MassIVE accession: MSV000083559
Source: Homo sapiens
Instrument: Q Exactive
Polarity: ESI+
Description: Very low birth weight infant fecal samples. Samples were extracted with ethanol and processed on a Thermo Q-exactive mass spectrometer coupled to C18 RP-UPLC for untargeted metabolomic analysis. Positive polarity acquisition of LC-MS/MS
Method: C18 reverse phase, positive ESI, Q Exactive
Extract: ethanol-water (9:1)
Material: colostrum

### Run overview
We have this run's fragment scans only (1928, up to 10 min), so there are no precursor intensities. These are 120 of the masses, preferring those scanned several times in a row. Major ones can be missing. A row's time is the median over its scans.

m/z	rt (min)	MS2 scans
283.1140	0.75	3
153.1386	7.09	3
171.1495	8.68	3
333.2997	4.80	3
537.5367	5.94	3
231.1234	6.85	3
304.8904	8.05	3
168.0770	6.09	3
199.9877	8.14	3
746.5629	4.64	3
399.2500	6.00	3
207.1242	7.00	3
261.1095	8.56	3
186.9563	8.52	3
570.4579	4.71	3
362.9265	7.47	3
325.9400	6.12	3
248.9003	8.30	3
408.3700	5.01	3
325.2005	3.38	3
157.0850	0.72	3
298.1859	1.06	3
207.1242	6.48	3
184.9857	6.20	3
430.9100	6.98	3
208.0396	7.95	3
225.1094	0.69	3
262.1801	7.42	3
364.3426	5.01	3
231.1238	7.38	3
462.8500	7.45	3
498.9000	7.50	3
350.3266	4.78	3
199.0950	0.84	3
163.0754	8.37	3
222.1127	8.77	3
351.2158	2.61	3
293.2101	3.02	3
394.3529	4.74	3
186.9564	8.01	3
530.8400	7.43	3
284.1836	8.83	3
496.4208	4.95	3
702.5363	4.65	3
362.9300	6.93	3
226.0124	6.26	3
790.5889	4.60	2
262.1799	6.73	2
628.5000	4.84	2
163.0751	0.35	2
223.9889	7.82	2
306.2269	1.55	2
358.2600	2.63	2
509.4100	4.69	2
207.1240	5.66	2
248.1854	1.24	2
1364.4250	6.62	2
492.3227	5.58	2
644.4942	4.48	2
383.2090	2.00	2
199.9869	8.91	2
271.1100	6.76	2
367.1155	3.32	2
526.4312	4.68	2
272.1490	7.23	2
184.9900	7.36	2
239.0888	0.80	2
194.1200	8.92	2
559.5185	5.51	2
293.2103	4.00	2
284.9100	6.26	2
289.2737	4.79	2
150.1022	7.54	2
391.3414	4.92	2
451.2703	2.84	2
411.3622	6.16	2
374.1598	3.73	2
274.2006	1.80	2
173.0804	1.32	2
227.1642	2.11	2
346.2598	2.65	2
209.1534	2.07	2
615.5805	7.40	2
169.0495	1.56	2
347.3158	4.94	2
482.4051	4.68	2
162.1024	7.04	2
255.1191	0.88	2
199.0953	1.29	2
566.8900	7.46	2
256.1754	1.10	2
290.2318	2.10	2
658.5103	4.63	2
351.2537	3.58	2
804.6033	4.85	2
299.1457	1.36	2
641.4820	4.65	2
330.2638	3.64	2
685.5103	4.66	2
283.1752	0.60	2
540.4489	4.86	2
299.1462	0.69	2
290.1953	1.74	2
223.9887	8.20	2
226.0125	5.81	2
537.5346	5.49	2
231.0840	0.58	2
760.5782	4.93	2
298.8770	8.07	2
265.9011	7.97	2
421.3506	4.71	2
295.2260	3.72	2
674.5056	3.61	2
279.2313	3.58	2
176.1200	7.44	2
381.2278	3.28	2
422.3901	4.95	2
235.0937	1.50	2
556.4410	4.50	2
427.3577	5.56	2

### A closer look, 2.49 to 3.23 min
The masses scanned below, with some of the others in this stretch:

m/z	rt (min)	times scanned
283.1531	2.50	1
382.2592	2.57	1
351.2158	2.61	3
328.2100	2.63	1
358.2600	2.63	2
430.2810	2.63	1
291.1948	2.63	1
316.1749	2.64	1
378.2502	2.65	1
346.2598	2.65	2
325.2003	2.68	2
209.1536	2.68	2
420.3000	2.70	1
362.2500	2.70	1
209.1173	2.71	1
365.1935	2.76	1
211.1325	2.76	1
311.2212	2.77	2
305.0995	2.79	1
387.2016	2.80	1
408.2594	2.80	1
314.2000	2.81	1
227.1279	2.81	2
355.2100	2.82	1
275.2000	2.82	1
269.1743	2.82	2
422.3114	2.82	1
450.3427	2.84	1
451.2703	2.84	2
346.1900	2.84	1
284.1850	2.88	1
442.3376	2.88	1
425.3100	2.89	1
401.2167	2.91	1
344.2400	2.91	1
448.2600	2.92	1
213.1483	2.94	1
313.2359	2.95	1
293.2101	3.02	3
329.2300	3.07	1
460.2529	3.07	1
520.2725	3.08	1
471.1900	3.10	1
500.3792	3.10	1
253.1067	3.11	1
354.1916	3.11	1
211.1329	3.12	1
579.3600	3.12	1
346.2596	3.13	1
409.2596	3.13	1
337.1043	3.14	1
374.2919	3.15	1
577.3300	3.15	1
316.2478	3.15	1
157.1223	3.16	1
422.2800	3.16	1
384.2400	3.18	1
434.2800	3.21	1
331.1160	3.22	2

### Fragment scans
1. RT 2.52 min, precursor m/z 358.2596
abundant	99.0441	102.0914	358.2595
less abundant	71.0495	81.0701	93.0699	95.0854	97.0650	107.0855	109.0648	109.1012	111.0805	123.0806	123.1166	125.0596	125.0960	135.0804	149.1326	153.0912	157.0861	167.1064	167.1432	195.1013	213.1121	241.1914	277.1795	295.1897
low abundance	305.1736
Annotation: Best ion formula, uncertain: C19H36NO5+. A better scan would help confirm this. Confidence 0.67.
Annotated peaks:
- 71.0495 C4H7O+
- 81.0701 C6H9+
- 93.0699 C7H9+
- 95.0854 C7H11+
- 97.0650 C6H9O+
- 99.0441 C5H7O2+
- 102.0914 C5H12NO+
- 107.0855 C8H11+
- 109.0648 C7H9O+
- 109.1012 C8H13+
- 111.0805 C7H11O+
- 123.0806 C8H11O+
- 123.1166 C9H15+
- 125.0596 C7H9O2+
- 125.0960 C8H13O+
- 135.0804 C9H11O+
- 149.1326 C11H17+
- 153.0912 C9H13O2+
- 157.0861 C8H13O3+
- 167.1064 C10H15O2+
- 167.1432 C11H19O+
- 195.1013 C11H15O3+
- 213.1121 C11H17O4+
- 277.1795 C17H25O3+
- 295.1897 C17H27O4+
- 358.2595 C19H36NO5+ precursor

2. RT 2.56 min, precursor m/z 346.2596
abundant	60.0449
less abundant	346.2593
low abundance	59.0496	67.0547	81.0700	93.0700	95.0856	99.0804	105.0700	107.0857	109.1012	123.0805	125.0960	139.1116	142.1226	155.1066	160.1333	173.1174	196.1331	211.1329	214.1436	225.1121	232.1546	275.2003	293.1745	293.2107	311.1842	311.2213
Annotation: Best ion formula, uncertain: C18H36NO5+. A better scan would help confirm this. Confidence 0.62.
Annotated peaks:
- 81.0700 C6H9+
- 95.0856 C7H11+
- 99.0804 C6H11O+
- 107.0857 C8H11+
- 109.1012 C8H13+
- 125.0960 C8H13O+
- 139.1116 C9H15O+
- 155.1066 C9H15O2+
- 160.1333 C8H18NO2+
- 173.1174 C9H17O3+
- 232.1546 C11H22NO4+
- 275.2003 C18H27O2+
- 293.2107 C18H29O3+ loss of 2 H2O + NH3
- 346.2593 C18H36NO5+ precursor

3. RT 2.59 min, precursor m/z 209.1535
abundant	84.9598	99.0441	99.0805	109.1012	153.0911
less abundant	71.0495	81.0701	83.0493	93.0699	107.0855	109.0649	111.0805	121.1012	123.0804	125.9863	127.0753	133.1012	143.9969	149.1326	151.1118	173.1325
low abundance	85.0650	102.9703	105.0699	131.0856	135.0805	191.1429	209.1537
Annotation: C13H21O2+; most likely C13H20O2 as [M+H]+. No structure assigned. Confidence 0.81.
Annotated peaks:
- 71.0495 C4H7O+
- 81.0701 C6H9+
- 83.0493 C5H7O+
- 85.0650 C5H9O+
- 93.0699 C7H9+
- 99.0441 C5H7O2+
- 99.0805 C6H11O+
- 105.0699 C8H9+
- 107.0855 C8H11+
- 109.0649 C7H9O+
- 109.1012 C8H13+
- 111.0805 C7H11O+ loss of C6H10O
- 121.1012 C9H13+ loss of C4H8O2
- 123.0804 C8H11O+ loss of C5H10O
- 127.0753 C7H11O2+ loss of C6H10
- 131.0856 C10H11+
- 133.1012 C10H13+ loss of C3H8O2
- 135.0805 C9H11O+ loss of C4H10O
- 149.1326 C11H17+ loss of C2H4O2
- 151.1118 C10H15O+ loss of C3H6O
- 153.0911 C9H13O2+ loss of C4H8
- 173.1325 C13H17+ loss of 2 H2O
- 191.1429 C13H19O+ loss of H2O
- 209.1537 C13H21O2+ precursor

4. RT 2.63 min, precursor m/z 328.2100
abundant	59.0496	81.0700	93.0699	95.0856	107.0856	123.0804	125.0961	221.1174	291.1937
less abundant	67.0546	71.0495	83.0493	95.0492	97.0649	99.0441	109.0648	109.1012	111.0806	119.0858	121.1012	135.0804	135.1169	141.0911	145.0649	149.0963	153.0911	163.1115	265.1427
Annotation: Best ion formula, uncertain: C17H30NO5+. A better scan would help confirm this. Confidence 0.73.
Annotated peaks:
- 59.0496 C3H7O+
- 67.0546 C5H7+
- 71.0495 C4H7O+
- 81.0700 C6H9+
- 83.0493 C5H7O+
- 93.0699 C7H9+
- 95.0492 C6H7O+
- 95.0856 C7H11+
- 97.0649 C6H9O+
- 99.0441 C5H7O2+
- 107.0856 C8H11+
- 109.0648 C7H9O+
- 109.1012 C8H13+
- 111.0806 C7H11O+
- 119.0858 C9H11+
- 121.1012 C9H13+
- 123.0804 C8H11O+
- 125.0961 C8H13O+
- 135.0804 C9H11O+
- 135.1169 C10H15+
- 141.0911 C8H13O2+
- 145.0649 C10H9O+
- 149.0963 C10H13O+
- 153.0911 C9H13O2+
- 163.1115 C11H15O+
- 265.1427 C15H21O4+

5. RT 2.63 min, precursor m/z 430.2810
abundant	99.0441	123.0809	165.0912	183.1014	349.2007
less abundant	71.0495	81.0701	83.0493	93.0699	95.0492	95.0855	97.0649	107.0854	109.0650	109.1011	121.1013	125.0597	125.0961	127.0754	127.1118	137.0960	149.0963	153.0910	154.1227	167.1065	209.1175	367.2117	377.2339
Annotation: Composition C22H40NO7+; not identified further. A better scan would help confirm this. Confidence 0.93.
Annotated peaks:
- 71.0495 C4H7O+
- 81.0701 C6H9+
- 83.0493 C5H7O+
- 93.0699 C7H9+
- 95.0492 C6H7O+
- 95.0855 C7H11+
- 97.0649 C6H9O+
- 99.0441 C5H7O2+
- 107.0854 C8H11+
- 109.0650 C7H9O+
- 109.1011 C8H13+
- 121.1013 C9H13+
- 123.0809 C8H11O+
- 125.0597 C7H9O2+
- 125.0961 C8H13O+
- 127.0754 C7H11O2+
- 127.1118 C8H15O+
- 137.0960 C9H13O+
- 149.0963 C10H13O+
- 153.0910 C9H13O2+
- 154.1227 C9H16NO+
- 165.0912 C10H13O2+
- 167.1065 C10H15O2+
- 183.1014 C10H15O3+
- 209.1175 C12H17O3+
- 349.2007 C20H29O5+
- 367.2117 C20H31O6+
- 377.2339 C22H33O5+ loss of 2 H2O + NH3

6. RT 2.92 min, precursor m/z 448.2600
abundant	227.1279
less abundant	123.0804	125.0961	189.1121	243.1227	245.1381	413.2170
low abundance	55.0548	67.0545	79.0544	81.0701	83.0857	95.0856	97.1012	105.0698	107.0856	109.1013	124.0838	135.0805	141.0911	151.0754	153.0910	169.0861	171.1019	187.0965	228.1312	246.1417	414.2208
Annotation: Low-mass fragments fit 171.1019 C9H15O3+, 141.0911 C8H13O2+, 107.0856 C8H11+, 105.0698 C8H9+, 97.1012 C7H13+, 95.0856 C7H11+, 83.0857 C6H11+, 81.0701 C6H9+, 79.0544 C6H7+. Formula: undetermined. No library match.

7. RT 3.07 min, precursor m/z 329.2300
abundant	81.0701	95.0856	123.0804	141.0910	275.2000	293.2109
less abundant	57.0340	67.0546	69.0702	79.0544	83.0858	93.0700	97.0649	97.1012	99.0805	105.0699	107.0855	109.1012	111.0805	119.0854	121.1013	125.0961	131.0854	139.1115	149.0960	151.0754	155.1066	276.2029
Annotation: Tentatively the lipid FA 18:2;O3 (C18H32O5, [M+H]+). Confidence 0.50.
Annotated peaks:
- 57.0340 C3H5O+
- 67.0546 C5H7+
- 69.0702 C5H9+
- 79.0544 C6H7+
- 81.0701 C6H9+
- 83.0858 C6H11+
- 93.0700 C7H9+
- 95.0856 C7H11+
- 97.0649 C6H9O+
- 97.1012 C7H13+
- 99.0805 C6H11O+
- 105.0699 C8H9+
- 107.0855 C8H11+
- 109.1012 C8H13+
- 111.0805 C7H11O+
- 119.0854 C9H11+
- 121.1013 C9H13+
- 123.0804 C8H11O+
- 125.0961 C8H13O+
- 131.0854 C10H11+
- 139.1115 C9H15O+
- 141.0910 C8H13O2+
- 149.0960 C10H13O+
- 151.0754 C9H11O2+
- 155.1066 C9H15O2+
- 275.2000 C18H27O2+ loss of 3 H2O
- 293.2109 C18H29O3+ loss of 2 H2O

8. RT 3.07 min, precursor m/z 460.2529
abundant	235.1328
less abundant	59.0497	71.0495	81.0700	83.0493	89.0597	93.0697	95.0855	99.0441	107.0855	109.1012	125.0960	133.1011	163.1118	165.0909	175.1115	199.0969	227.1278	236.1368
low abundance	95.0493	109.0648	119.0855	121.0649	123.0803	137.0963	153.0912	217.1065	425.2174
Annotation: Best ion formula, uncertain: C22H38NO9+. Confidence 0.78.
Annotated peaks:
- 59.0497 C3H7O+
- 71.0495 C4H7O+
- 81.0700 C6H9+
- 83.0493 C5H7O+
- 89.0597 C4H9O2+
- 93.0697 C7H9+
- 95.0493 C6H7O+
- 95.0855 C7H11+
- 99.0441 C5H7O2+
- 107.0855 C8H11+
- 109.0648 C7H9O+
- 109.1012 C8H13+
- 119.0855 C9H11+
- 121.0649 C8H9O+
- 123.0803 C8H11O+
- 125.0960 C8H13O+
- 133.1011 C10H13+
- 137.0963 C9H13O+
- 153.0912 C9H13O2+
- 163.1118 C11H15O+
- 165.0909 C10H13O2+
- 175.1115 C12H15O+
- 199.0969 C10H15O4+
- 217.1065 C10H17O5+
- 227.1278 C12H19O4+
- 235.1328 C14H19O3+
- 425.2174 C22H33O8+ loss of H2O + NH3

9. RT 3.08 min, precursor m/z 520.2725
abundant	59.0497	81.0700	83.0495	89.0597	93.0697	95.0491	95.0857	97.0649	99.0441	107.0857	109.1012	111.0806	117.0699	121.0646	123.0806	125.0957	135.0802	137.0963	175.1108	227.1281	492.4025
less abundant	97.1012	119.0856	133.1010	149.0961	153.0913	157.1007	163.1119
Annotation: Low-mass fragments fit 163.1119 C11H15O+, 157.1007 C12H13+, 137.0963 C9H13O+, 133.1010 C10H13+, 123.0806 C8H11O+, 119.0856 C9H11+, 117.0699 C9H9+, 111.0806 C7H11O+, 109.1012 C8H13+, 107.0857 C8H11+, 97.1012 C7H13+, 97.0649 C6H9O+, 95.0857 C7H11+, 93.0697 C7H9+, 89.0597 C4H9O2+, 83.0495 C5H7O+, 81.0700 C6H9+, 59.0497 C3H7O+. Formula: undetermined. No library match.

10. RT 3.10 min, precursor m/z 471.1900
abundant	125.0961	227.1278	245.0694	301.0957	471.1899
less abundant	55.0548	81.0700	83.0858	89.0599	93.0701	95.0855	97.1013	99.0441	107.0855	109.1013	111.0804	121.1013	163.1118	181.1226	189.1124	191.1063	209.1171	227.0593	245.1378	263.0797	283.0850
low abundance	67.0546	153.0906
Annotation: Low-mass fragments fit 121.1013 C9H13+, 109.1013 C8H13+, 107.0855 C8H11+, 97.1013 C7H13+, 95.0855 C7H11+, 93.0701 C7H9+, 89.0599 C4H9O2+, 83.0858 C6H11+, 81.0700 C6H9+, 67.0546 C5H7+, 55.0548 C4H7+. Formula: undetermined. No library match.

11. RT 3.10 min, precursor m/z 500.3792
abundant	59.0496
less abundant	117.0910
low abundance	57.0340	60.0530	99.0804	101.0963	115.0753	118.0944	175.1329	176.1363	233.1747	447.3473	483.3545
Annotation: Likely PPG (8), CC(O)COC(C)COC(C)COC(C)COC(C)COC(C)COC(C)COC(C)CO (C24H50O9, [M+NH4]+). Confidence 0.72.
Structure candidates for C24H50O9 [M+NH4]+, most likely first:
- PPG (8), CC(O)COC(C)COC(C)COC(C)COC(C)COC(C)COC(C)COC(C)CO 0.72
- CC(O)COC(C)COC(C)COC(C)COCC(C)OCC(C)OCC(C)OCC(C)O 0.06
- none of these 0.22
Annotated peaks:
- 57.0340 C3H5O+
- 59.0496 C3H7O+
- 117.0910 C6H13O2+
- 175.1329 C9H19O3+
- 233.1747 C12H25O4+

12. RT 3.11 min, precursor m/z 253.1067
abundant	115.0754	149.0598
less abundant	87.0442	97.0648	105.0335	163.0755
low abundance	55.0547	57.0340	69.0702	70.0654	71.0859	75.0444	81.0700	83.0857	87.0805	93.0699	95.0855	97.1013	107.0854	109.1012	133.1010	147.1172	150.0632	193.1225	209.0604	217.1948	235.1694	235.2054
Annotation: C13H17O5+; most likely C13H16O5 as [M+H]+. No structure assigned. Confidence 0.85.
Annotated peaks:
- 57.0340 C3H5O+
- 69.0702 C5H9+
- 81.0700 C6H9+
- 87.0442 C4H7O2+
- 95.0855 C7H11+
- 97.0648 C6H9O+
- 105.0335 C7H5O+
- 115.0754 C6H11O2+
- 149.0598 C9H9O2+
- 163.0755 C10H11O2+ loss of C3H6O3

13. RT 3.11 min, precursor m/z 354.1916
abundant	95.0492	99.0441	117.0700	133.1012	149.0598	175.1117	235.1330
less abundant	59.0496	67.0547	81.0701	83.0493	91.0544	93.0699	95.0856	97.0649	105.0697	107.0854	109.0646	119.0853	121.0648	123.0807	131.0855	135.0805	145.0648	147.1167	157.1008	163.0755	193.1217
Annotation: Composition C18H28NO6+; not identified further. A better scan would help confirm this. Confidence 0.93.
Annotated peaks:
- 59.0496 C3H7O+
- 67.0547 C5H7+
- 81.0701 C6H9+
- 83.0493 C5H7O+
- 91.0544 C7H7+
- 93.0699 C7H9+
- 95.0492 C6H7O+
- 95.0856 C7H11+
- 97.0649 C6H9O+
- 99.0441 C5H7O2+
- 105.0697 C8H9+
- 107.0854 C8H11+
- 109.0646 C7H9O+
- 117.0700 C9H9+
- 119.0853 C9H11+
- 121.0648 C8H9O+
- 123.0807 C8H11O+
- 131.0855 C10H11+
- 133.1012 C10H13+
- 135.0805 C9H11O+
- 145.0648 C10H9O+
- 147.1167 C11H15+
- 149.0598 C9H9O2+
- 157.1008 C12H13+
- 163.0755 C10H11O2+
- 175.1117 C12H15O+
- 193.1217 C12H17O2+
- 235.1330 C14H19O3+

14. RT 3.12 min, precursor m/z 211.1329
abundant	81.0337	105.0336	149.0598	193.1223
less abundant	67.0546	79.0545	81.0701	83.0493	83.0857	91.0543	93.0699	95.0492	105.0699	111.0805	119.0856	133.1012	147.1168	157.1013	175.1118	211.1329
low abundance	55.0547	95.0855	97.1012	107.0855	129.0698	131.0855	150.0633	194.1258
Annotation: Composition C12H19O3+; not identified further. Confidence 0.99.
Annotated peaks:
- 55.0547 C4H7+
- 67.0546 C5H7+
- 79.0545 C6H7+
- 81.0337 C5H5O+
- 81.0701 C6H9+
- 83.0493 C5H7O+
- 83.0857 C6H11+
- 91.0543 C7H7+
- 93.0699 C7H9+
- 95.0492 C6H7O+
- 95.0855 C7H11+
- 97.1012 C7H13+
- 105.0336 C7H5O+
- 105.0699 C8H9+
- 107.0855 C8H11+
- 111.0805 C7H11O+
- 119.0856 C9H11+ loss of C3H8O3
- 129.0698 C10H9+
- 131.0855 C10H11+
- 133.1012 C10H13+ loss of C2H6O3
- 147.1168 C11H15+ loss of CH2O2 + H2O
- 149.0598 C9H9O2+
- 157.1013 C12H13+ loss of 3 H2O
- 175.1118 C12H15O+ loss of 2 H2O
- 193.1223 C12H17O2+ loss of H2O
- 211.1329 C12H19O3+ precursor

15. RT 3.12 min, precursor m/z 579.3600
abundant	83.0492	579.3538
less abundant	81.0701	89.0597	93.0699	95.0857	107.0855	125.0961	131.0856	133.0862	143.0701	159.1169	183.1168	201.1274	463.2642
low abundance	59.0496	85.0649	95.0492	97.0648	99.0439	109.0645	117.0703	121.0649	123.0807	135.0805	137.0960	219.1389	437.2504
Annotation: Low-mass fragments fit 159.1169 C12H15+, 133.0862 C6H13O3+, 131.0856 C10H11+, 123.0807 C8H11O+, 121.0649 C8H9O+, 117.0703 C9H9+, 107.0855 C8H11+, 95.0857 C7H11+, 93.0699 C7H9+, 89.0597 C4H9O2+, 85.0649 C5H9O+, 83.0492 C5H7O+, 81.0701 C6H9+, 59.0496 C3H7O+. Formula: undetermined. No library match.

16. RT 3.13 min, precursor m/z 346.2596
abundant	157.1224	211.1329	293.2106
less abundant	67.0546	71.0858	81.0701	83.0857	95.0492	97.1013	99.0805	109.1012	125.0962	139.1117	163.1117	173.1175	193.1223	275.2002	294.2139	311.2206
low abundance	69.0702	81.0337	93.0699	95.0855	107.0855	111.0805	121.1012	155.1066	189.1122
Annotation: C18H36NO5+; most likely C18H32O5 as [M+NH4]+. No structure assigned. Confidence 0.99.
Annotated peaks:
- 67.0546 C5H7+
- 69.0702 C5H9+
- 71.0858 C5H11+
- 81.0337 C5H5O+
- 81.0701 C6H9+
- 83.0857 C6H11+
- 93.0699 C7H9+
- 95.0492 C6H7O+
- 95.0855 C7H11+
- 97.1013 C7H13+
- 99.0805 C6H11O+
- 107.0855 C8H11+
- 109.1012 C8H13+
- 111.0805 C7H11O+
- 121.1012 C9H13+
- 125.0962 C8H13O+
- 139.1117 C9H15O+
- 155.1066 C9H15O2+
- 157.1224 C9H17O2+
- 163.1117 C11H15O+
- 173.1175 C9H17O3+
- 189.1122 C9H17O4+
- 275.2002 C18H27O2+
- 293.2106 C18H29O3+ loss of 2 H2O + NH3
- 311.2206 C18H31O4+ loss of H2O + NH3

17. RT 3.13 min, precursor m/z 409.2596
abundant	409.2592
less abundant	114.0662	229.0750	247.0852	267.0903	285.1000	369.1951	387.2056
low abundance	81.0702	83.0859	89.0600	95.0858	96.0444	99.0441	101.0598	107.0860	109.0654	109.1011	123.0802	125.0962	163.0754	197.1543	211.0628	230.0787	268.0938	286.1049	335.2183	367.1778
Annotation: Best ion formula, uncertain: C23H37O6+. The call may need more than this one scan. Some main peaks are unassigned, so the spectrum may be mixed.

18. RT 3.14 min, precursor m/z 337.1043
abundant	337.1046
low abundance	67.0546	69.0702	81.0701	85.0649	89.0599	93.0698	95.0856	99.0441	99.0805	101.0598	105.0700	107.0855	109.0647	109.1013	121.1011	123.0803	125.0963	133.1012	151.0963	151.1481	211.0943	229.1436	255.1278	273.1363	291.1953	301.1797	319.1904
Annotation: Best ion formula, uncertain: C15H22KO6+. A better scan would help confirm this. Confidence 0.84.
Annotated peaks:
- 67.0546 C5H7+
- 69.0702 C5H9+
- 81.0701 C6H9+
- 85.0649 C5H9O+
- 89.0599 C4H9O2+
- 93.0698 C7H9+
- 95.0856 C7H11+
- 99.0441 C5H7O2+
- 99.0805 C6H11O+
- 101.0598 C5H9O2+
- 105.0700 C8H9+
- 107.0855 C8H11+
- 109.0647 C7H9O+
- 109.1013 C8H13+
- 121.1011 C9H13+
- 123.0803 C8H11O+
- 125.0963 C8H13O+
- 133.1012 C10H13+
- 151.0963 C6H15O4+
- 151.1481 C11H19+
- 229.1436 C12H21O4+
- 337.1046 C15H22KO6+ precursor

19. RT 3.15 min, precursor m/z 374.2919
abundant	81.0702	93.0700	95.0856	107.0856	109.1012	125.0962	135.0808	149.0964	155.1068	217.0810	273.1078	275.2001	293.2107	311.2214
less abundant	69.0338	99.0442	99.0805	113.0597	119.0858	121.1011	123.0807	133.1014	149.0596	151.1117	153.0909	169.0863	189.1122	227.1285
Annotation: Best ion formula, uncertain: C20H40NO5+. Confidence 0.56.
Annotated peaks:
- 69.0338 C4H5O+
- 81.0702 C6H9+
- 93.0700 C7H9+
- 95.0856 C7H11+
- 99.0442 C5H7O2+
- 99.0805 C6H11O+
- 107.0856 C8H11+
- 109.1012 C8H13+
- 113.0597 C6H9O2+
- 119.0858 C9H11+
- 121.1011 C9H13+
- 123.0807 C8H11O+
- 125.0962 C8H13O+
- 133.1014 C10H13+
- 135.0808 C9H11O+
- 149.0596 C9H9O2+
- 149.0964 C10H13O+
- 151.1117 C10H15O+
- 153.0909 C9H13O2+
- 155.1068 C9H15O2+
- 169.0863 C9H13O3+
- 189.1122 C9H17O4+
- 275.2001 C18H27O2+
- 293.2107 C18H29O3+
- 311.2214 C18H31O4+

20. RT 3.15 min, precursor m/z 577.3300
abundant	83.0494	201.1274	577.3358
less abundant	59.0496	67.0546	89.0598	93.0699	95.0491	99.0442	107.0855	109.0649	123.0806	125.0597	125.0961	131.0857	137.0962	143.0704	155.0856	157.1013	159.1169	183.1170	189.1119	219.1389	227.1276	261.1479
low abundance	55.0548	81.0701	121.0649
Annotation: Low-mass fragments fit 159.1169 C12H15+, 157.1013 C12H13+, 155.0856 C12H11+, 143.0704 C7H11O3+, 137.0962 C9H13O+, 131.0857 C10H11+, 123.0806 C8H11O+, 121.0649 C8H9O+, 107.0855 C8H11+, 99.0442 C5H7O2+, 93.0699 C7H9+, 89.0598 C4H9O2+, 83.0494 C5H7O+, 81.0701 C6H9+, 67.0546 C5H7+, 59.0496 C3H7O+, 55.0548 C4H7+. Tentative formulas, best first: C39H45O4+, score 0.47. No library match.

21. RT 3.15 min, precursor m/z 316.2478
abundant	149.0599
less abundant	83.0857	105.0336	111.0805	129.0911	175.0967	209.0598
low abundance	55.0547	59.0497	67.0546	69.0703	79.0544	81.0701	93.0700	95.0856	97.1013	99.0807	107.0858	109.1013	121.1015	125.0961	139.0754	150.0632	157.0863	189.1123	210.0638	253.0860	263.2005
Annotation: Best ion formula, uncertain: C17H34NO4+. A better scan would help confirm this. Confidence 0.83.
Annotated peaks:
- 55.0547 C4H7+
- 59.0497 C3H7O+
- 67.0546 C5H7+
- 69.0703 C5H9+
- 81.0701 C6H9+
- 83.0857 C6H11+
- 93.0700 C7H9+
- 95.0856 C7H11+
- 97.1013 C7H13+
- 105.0336 C7H5O+
- 107.0858 C8H11+
- 109.1013 C8H13+
- 111.0805 C7H11O+
- 121.1015 C9H13+
- 125.0961 C8H13O+
- 129.0911 C7H13O2+
- 149.0599 C9H9O2+
- 157.0863 C8H13O3+
- 175.0967 C8H15O4+
- 189.1123 C9H17O4+
- 263.2005 C17H27O2+ loss of 2 H2O + NH3

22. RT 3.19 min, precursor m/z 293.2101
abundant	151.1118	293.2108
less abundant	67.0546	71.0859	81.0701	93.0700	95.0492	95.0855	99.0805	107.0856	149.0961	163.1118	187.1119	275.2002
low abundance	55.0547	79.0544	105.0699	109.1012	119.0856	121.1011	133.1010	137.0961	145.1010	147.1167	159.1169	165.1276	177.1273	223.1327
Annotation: Composition C18H29O3+; not identified further. Confidence 1.00.
Annotated peaks:
- 55.0547 C4H7+
- 67.0546 C5H7+
- 71.0859 C5H11+
- 79.0544 C6H7+
- 81.0701 C6H9+
- 93.0700 C7H9+
- 95.0492 C6H7O+
- 95.0855 C7H11+
- 99.0805 C6H11O+
- 105.0699 C8H9+
- 107.0856 C8H11+
- 109.1012 C8H13+
- 119.0856 C9H11+
- 121.1011 C9H13+
- 133.1010 C10H13+
- 137.0961 C9H13O+
- 145.1010 C11H13+
- 147.1167 C11H15+
- 149.0961 C10H13O+
- 151.1118 C10H15O+
- 159.1169 C12H15+
- 163.1118 C11H15O+
- 165.1276 C11H17O+
- 177.1273 C12H17O+
- 223.1327 C13H19O3+ loss of C5H10
- 275.2002 C18H27O2+ loss of H2O
- 293.2108 C18H29O3+ precursor

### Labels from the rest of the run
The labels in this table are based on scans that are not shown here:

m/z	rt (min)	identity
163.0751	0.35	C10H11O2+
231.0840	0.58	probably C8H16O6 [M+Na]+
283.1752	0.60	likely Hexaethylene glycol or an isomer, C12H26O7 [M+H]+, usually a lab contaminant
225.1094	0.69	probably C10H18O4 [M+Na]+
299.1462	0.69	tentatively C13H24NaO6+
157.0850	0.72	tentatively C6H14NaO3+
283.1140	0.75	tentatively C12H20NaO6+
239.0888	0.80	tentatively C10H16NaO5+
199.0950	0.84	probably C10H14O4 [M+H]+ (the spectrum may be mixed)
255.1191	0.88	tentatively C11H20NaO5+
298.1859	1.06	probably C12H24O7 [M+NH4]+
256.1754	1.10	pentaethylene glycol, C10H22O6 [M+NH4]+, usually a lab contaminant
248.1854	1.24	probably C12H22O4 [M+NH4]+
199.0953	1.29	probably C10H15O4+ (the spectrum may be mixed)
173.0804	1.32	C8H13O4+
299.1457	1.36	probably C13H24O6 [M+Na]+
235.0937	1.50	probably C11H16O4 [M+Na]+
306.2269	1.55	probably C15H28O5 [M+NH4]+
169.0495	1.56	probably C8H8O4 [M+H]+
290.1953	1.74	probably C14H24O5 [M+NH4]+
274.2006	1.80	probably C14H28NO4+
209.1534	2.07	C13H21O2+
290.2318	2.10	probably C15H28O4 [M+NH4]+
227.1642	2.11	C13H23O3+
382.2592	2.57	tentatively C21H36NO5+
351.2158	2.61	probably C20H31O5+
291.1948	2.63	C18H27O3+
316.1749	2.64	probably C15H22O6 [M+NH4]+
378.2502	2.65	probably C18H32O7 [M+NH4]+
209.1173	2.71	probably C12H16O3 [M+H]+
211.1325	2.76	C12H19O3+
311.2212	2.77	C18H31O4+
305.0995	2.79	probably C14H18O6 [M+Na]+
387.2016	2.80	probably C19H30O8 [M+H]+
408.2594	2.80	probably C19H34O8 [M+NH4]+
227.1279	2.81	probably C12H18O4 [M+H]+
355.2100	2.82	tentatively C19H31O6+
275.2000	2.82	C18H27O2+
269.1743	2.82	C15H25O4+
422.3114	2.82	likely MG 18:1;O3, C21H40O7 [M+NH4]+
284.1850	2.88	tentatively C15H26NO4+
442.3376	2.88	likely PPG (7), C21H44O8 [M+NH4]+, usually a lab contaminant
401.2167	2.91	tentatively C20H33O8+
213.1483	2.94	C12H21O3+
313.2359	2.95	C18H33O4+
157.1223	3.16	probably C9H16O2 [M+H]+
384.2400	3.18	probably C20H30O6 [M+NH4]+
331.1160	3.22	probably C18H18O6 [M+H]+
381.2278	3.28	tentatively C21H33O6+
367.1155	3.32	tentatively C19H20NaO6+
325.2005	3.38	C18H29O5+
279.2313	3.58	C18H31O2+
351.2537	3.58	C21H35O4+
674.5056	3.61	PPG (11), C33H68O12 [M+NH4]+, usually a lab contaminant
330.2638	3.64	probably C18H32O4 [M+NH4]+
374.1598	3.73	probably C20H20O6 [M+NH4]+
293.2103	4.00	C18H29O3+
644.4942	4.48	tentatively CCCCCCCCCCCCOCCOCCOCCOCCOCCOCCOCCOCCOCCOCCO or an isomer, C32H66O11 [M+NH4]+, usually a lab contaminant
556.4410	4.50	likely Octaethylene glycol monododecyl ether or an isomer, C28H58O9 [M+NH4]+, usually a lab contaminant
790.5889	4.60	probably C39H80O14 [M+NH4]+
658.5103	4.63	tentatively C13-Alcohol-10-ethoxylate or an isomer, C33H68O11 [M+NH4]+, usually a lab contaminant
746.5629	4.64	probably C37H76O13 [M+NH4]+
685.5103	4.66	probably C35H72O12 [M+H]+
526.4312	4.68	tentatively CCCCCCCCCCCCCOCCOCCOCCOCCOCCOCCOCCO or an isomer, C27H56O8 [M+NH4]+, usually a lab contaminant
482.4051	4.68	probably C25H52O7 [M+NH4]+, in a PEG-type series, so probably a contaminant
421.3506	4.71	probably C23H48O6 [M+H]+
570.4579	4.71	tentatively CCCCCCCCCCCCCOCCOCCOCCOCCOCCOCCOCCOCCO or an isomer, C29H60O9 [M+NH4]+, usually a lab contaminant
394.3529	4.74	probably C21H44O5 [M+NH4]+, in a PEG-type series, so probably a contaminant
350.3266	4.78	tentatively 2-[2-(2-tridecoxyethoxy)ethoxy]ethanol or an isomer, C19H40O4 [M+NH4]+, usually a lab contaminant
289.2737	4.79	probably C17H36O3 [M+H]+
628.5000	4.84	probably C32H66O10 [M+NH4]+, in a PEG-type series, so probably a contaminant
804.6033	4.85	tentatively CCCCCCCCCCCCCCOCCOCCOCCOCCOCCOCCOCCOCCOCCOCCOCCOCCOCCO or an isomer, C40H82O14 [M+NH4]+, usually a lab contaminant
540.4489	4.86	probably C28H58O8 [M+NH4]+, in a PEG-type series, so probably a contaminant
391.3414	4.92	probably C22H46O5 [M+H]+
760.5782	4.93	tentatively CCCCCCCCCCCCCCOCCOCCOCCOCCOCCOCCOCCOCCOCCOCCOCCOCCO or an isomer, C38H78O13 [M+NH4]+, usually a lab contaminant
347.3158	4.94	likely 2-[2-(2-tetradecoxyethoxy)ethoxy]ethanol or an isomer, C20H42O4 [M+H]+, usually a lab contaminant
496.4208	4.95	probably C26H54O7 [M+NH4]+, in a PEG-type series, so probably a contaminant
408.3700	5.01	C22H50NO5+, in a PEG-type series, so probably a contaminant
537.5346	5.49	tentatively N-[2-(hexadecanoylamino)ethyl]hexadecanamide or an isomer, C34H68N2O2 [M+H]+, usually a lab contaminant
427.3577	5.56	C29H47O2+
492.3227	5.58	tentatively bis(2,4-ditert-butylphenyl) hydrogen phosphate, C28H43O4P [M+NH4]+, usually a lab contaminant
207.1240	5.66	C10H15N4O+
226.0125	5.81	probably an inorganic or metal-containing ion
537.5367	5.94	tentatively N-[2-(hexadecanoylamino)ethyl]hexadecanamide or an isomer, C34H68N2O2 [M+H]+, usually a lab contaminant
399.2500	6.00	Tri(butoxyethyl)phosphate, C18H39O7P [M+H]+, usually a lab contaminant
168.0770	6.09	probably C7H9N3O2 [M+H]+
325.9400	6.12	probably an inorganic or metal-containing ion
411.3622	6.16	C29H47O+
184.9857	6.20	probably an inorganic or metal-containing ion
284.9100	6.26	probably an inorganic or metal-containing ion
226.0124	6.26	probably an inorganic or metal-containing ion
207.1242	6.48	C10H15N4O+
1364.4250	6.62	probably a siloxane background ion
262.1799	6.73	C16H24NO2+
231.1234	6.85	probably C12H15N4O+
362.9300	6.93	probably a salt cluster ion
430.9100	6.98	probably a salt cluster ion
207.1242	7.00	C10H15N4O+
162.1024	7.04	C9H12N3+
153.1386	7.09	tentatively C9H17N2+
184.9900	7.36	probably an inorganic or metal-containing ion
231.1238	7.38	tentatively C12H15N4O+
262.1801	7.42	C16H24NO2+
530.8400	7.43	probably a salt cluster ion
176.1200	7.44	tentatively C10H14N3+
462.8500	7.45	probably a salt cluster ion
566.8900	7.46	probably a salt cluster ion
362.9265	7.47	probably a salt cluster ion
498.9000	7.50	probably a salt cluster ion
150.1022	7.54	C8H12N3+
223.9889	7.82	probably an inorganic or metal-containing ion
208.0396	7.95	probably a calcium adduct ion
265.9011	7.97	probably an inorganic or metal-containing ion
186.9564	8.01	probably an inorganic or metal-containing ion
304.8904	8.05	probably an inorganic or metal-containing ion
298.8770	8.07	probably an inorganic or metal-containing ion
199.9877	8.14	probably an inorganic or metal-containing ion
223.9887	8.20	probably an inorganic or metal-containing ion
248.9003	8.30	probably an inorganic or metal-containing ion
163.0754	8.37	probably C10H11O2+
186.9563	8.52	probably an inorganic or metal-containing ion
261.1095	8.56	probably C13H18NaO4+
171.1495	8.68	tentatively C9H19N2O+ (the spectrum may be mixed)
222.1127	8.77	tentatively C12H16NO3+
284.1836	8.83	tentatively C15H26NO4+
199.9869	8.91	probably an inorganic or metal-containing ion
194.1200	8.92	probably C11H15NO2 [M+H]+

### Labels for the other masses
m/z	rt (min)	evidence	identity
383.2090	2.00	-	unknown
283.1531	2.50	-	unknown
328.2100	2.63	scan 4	tentatively C17H30NO5+
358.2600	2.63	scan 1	tentatively C19H36NO5+
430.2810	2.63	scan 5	probably C22H40NO7+
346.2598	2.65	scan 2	tentatively C18H36NO5+
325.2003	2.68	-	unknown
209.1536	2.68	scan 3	probably C13H20O2 [M+H]+
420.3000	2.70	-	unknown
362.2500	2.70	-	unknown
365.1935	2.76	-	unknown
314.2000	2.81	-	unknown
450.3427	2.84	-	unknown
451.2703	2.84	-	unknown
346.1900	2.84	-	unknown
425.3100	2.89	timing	probably [M+H]+ of the molecule that gives 442.3376 (likely PPG (7)), usually a lab contaminant
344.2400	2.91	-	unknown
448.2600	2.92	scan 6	unknown
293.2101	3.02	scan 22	C18H29O3+
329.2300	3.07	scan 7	tentatively FA 18:2;O3, C18H32O5 [M+H]+
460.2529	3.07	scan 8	tentatively C22H38NO9+
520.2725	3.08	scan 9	unknown
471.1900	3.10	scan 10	unknown
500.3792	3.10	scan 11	likely PPG (8), C24H50O9 [M+NH4]+, usually a lab contaminant
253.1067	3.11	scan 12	probably C13H16O5 [M+H]+
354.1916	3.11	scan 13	probably C18H28NO6+
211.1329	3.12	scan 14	C12H19O3+
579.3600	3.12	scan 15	unknown
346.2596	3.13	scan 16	probably C18H32O5 [M+NH4]+
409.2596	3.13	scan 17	tentatively C23H37O6+ (the spectrum may be mixed)
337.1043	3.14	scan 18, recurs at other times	tentatively C15H22KO6+ (perhaps background, or a peak's tail)
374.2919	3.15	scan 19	tentatively C20H40NO5+
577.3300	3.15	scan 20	unknown
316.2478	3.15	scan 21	tentatively C17H34NO4+
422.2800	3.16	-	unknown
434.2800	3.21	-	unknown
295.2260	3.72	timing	probably [M+H-H2O]+ of the molecule that gives 330.2638 (C18H32O4)
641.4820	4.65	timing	probably [M+H]+ of the molecule that gives 658.5103 (tentatively C13-Alcohol-10-ethoxylate or an isomer), usually a lab contaminant
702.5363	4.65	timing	probably [M+NH4]+ of the molecule that gives 685.5103 (C35H72O12)
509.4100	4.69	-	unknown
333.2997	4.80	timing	probably [M+H]+ of the molecule that gives 350.3266 (tentatively 2-[2-(2-tridecoxyethoxy)ethoxy]ethanol or an isomer), usually a lab contaminant
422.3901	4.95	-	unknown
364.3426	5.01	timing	probably [M+NH4]+ of the molecule that gives 347.3158 (likely 2-[2-(2-tetradecoxyethoxy)ethoxy]ethanol or an isomer), usually a lab contaminant
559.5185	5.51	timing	probably [M+Na]+ of the molecule that gives 537.5346 (tentatively N-[2-(hexadecanoylamino)ethyl]hexadecanamide or an isomer), usually a lab contaminant
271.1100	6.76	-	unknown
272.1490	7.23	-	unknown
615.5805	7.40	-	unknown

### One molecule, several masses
- At 2.88 min, 2 masses probably come from one molecule, likely PPG (7) (C21H44O8), usually a lab contaminant: 442.3376 [M+NH4]+ and 425.3100 [M+H]+.
- At 3.64 min, 2 masses probably come from one molecule, C18H32O4: 330.2638 [M+NH4]+ and 295.2260 [M+H-H2O]+.
- At 4.63 min, 2 masses probably come from one molecule, tentatively C13-Alcohol-10-ethoxylate or an isomer (C33H68O11), usually a lab contaminant: 658.5103 [M+NH4]+ and 641.4820 [M+H]+.
- At 4.66 min, 2 masses probably come from one molecule, C35H72O12: 685.5103 [M+H]+ and 702.5363 [M+NH4]+.
- At 4.78 min, 2 masses probably come from one molecule, tentatively 2-[2-(2-tridecoxyethoxy)ethoxy]ethanol or an isomer (C19H40O4), usually a lab contaminant: 350.3266 [M+NH4]+ and 333.2997 [M+H]+.
- At 4.94 min, 2 masses probably come from one molecule, likely 2-[2-(2-tetradecoxyethoxy)ethoxy]ethanol or an isomer (C20H42O4), usually a lab contaminant: 347.3158 [M+H]+ and 364.3426 [M+NH4]+.
- At 5.49 min, 2 masses probably come from one molecule, tentatively N-[2-(hexadecanoylamino)ethyl]hexadecanamide or an isomer (C34H68N2O2), usually a lab contaminant: 537.5346 [M+H]+ and 559.5185 [M+Na]+.